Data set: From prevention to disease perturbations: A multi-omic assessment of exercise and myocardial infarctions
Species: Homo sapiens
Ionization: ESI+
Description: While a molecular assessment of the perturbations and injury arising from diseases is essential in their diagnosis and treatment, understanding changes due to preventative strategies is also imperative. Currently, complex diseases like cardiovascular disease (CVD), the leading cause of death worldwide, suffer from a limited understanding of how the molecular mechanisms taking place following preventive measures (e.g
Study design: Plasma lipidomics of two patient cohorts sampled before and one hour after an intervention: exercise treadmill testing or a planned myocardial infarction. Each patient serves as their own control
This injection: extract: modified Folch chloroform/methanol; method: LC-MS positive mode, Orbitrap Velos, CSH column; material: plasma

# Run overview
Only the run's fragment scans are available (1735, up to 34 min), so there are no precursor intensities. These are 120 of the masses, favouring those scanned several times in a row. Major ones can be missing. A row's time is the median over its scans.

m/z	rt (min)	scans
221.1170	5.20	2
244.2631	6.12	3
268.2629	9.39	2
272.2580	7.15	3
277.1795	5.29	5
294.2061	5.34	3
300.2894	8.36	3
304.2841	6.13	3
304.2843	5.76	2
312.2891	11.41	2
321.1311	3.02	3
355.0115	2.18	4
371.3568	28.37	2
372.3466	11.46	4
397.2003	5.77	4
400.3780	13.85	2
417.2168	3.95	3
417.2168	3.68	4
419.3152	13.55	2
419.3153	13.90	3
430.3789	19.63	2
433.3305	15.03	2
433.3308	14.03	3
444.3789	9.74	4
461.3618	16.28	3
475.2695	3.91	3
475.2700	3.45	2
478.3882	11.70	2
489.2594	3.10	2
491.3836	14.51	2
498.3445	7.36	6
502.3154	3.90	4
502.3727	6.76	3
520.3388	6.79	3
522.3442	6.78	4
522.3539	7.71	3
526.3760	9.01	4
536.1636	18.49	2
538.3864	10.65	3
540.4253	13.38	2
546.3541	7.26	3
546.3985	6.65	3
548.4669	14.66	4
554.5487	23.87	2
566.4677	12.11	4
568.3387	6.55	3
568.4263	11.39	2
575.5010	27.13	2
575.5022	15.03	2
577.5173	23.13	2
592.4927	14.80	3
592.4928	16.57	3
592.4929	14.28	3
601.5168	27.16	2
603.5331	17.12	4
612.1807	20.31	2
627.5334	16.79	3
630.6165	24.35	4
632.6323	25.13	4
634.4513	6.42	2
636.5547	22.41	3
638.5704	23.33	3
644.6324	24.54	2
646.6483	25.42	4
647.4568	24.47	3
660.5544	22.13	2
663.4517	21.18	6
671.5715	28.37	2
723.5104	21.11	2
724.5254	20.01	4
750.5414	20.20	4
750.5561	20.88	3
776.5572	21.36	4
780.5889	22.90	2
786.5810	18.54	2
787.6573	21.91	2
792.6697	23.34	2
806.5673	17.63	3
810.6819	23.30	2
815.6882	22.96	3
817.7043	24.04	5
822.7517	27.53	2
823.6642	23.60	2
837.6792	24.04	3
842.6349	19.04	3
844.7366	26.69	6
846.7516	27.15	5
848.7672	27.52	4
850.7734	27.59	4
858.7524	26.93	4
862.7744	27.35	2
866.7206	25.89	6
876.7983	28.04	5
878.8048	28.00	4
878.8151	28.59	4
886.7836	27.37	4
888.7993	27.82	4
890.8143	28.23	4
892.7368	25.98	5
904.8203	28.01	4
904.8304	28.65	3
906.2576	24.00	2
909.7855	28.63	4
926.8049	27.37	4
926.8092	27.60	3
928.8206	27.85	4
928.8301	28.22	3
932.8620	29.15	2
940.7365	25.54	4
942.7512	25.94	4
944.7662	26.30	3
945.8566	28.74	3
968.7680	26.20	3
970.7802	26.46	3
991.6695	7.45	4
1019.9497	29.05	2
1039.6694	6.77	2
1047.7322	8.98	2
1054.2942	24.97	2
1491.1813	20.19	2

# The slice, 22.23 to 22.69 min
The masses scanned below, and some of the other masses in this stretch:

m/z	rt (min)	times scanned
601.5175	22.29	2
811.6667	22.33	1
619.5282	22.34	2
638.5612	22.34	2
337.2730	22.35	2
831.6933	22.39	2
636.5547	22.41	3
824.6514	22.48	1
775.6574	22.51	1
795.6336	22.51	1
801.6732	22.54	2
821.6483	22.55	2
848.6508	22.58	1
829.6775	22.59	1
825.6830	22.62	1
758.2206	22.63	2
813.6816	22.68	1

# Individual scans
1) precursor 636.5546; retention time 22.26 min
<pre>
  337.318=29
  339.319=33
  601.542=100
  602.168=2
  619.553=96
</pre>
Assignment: Ion formula probably C39H74NO5+. A better scan would help confirm this. Estimated probability 0.81.

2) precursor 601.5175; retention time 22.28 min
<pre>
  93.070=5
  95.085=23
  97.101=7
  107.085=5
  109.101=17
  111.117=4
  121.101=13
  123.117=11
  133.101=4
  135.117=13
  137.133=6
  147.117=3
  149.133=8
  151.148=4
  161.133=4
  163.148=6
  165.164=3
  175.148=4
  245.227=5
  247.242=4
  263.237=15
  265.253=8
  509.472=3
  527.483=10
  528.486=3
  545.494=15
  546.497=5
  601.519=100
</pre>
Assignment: Ion formula probably C39H69O4+. Estimated probability 0.85.

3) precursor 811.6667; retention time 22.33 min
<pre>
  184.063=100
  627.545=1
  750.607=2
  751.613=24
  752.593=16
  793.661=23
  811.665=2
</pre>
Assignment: Precursor loses C3H9N to 752.593. Tentatively the lipid SM 42:3;O2 (C47H91N2O6P, [M+H]+). Estimated probability 0.56.

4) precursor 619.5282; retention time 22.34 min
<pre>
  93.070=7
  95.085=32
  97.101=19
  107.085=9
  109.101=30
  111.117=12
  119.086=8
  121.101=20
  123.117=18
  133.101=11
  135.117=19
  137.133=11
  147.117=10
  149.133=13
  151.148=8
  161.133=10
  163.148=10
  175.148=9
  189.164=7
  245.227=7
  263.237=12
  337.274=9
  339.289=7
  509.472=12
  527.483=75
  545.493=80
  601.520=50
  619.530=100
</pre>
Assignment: Precursor loses H2O to 601.520. C39H71O5+; most likely C39H70O5 as [M+H]+. No structure assigned. Estimated probability 0.85.

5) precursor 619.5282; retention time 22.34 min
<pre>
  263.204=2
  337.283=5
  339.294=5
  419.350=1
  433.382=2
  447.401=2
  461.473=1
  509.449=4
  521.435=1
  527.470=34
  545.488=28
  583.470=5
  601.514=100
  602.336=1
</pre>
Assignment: Ion formula C39H71O5+; adduct and structure open. A better scan would help confirm this.

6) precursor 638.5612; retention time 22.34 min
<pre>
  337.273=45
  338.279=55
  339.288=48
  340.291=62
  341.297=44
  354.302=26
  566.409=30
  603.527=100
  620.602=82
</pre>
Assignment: Precursor loses H2O + NH3 to 603.527. Ion formula probably C39H74NO5+. What was isolated is the M+2 isotope of that ion.

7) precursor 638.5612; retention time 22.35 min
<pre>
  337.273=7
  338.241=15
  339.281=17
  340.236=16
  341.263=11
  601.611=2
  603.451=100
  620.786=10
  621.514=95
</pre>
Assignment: Ion formula probably C39H74NO5+. What was isolated is the M+2 isotope of that ion.

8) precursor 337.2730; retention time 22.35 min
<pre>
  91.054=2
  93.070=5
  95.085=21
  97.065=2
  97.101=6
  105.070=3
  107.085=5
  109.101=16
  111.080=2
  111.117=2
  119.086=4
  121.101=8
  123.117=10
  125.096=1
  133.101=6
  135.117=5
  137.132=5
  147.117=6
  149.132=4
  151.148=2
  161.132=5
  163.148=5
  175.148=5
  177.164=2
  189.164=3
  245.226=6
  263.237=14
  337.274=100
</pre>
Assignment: Ion formula C21H37O3+; adduct and structure open. Estimated probability 1.00.

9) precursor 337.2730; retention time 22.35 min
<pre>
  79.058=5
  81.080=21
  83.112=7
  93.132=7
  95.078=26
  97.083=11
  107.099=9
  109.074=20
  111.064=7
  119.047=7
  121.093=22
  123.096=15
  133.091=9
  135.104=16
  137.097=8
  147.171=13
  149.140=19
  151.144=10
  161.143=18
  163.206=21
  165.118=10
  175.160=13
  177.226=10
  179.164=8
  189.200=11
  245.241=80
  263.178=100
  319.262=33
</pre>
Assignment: Precursor loses H2O to 319.262. Assigned product ions: 319.262 C21H35O2+, 137.097 C9H13O+. Ion formula probably C21H37O3+. Some main peaks are unassigned, so the spectrum may be mixed.

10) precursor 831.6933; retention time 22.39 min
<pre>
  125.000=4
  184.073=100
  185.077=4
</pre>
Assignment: C47H96N2O7P+; most likely C47H95N2O7P as [M+H]+. No structure assigned. Estimated probability 0.85.

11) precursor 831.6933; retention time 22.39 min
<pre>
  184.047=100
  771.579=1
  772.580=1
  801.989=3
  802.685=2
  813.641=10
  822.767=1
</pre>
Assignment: C47H96N2O7P+; most likely C47H95N2O7P as [M+H]+. No structure assigned. A better scan would help confirm this. Estimated probability 0.79.

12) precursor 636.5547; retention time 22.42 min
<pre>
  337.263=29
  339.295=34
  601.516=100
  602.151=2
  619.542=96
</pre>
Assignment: Comes out with scan 4, and the two masses fit one molecule, C39H70O5, as [M+H]+ there and [M+NH4]+ here. So this ion is probably C39H74NO5+.

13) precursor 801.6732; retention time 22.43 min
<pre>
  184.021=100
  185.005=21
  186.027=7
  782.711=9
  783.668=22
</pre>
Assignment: Ion formula probably C46H92N2O6P+. What was isolated is the M+2 isotope of that ion.

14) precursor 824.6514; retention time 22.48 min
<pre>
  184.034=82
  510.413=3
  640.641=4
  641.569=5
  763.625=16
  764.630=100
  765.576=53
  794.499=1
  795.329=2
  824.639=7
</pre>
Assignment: Precursor loses C2H4O2 to 764.630. C48H91NO7P+; most likely C48H90NO7P as [M+H]+. No structure assigned. A better scan would help confirm this. Estimated probability 0.75.

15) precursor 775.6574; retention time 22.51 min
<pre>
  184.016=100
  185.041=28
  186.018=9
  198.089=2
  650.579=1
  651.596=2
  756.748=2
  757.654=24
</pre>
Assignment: Tentatively the lipid SM 39:1;O2 (C44H89N2O6P, [M+H]+). What was isolated is the M+2 isotope of that ion. Estimated probability 0.60.

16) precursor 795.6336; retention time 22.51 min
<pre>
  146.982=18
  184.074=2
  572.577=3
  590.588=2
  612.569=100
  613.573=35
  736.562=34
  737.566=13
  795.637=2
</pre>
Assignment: Precursor loses C3H9N to 736.562. Peaks explained: 736.562 C41H80NNaO6P+, 146.982 C2H5NaO4P+. C44H89N2NaO6P+; most likely C44H89N2O6P as [M+Na]+. No structure assigned. Estimated probability 0.78. Likely class: Sphingolipids.

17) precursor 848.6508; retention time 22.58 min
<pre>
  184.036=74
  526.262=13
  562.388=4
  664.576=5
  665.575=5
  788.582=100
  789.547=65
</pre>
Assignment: Ion formula probably C50H91NO7P+. A better scan would help confirm this. Some main peaks are unassigned, so the spectrum may be mixed.

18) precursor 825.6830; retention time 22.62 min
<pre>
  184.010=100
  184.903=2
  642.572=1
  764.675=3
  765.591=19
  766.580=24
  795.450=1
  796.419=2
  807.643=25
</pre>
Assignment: Ion formula C48H94N2O6P+; adduct and structure open. A better scan would help confirm this.

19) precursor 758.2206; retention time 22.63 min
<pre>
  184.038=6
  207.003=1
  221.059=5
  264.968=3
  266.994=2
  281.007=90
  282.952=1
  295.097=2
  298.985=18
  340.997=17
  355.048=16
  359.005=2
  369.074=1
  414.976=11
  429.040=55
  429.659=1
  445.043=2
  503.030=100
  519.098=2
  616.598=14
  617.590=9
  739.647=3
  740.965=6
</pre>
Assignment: Likely siloxane background ion. A better scan would help confirm this. Estimated probability 0.93.

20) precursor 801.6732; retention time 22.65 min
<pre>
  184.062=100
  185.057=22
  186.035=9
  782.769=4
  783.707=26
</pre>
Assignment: Tentatively the lipid SM 41:2;O2 (C46H91N2O6P, [M+H]+). What was isolated is the M+2 isotope of that ion. Estimated probability 0.65.

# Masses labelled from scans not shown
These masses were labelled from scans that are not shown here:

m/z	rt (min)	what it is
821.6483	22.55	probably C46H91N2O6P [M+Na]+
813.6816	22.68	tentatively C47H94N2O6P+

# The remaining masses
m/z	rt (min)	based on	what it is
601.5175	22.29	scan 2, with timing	probably [M+H-H2O]+ of the molecule that gives 619.5282 (C39H70O5)
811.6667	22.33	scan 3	tentatively SM 42:3;O2, C47H91N2O6P [M+H]+
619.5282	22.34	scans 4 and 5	probably C39H70O5 [M+H]+
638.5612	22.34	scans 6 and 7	perhaps an isotope peak of C39H74NO5+
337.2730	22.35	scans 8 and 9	C21H37O3+
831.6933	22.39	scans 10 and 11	probably C47H95N2O7P [M+H]+
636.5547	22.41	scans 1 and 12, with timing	probably [M+NH4]+ of the molecule that gives 619.5282 (C39H70O5)
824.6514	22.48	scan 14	probably C48H90NO7P [M+H]+
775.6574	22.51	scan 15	perhaps an isotope peak of C44H90N2O6P+
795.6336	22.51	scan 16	probably C44H89N2O6P [M+Na]+
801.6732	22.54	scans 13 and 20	perhaps an isotope peak of C46H92N2O6P+
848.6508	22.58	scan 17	tentatively C50H91NO7P+ (the spectrum may be mixed)
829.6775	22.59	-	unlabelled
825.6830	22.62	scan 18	probably C48H94N2O6P+
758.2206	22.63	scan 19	probably a siloxane background ion

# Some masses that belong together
- At 22.34 min, 3 masses probably come from one molecule, C39H70O5: 619.5282 [M+H]+, 636.5547 [M+NH4]+ and 601.5175 [M+H-H2O]+.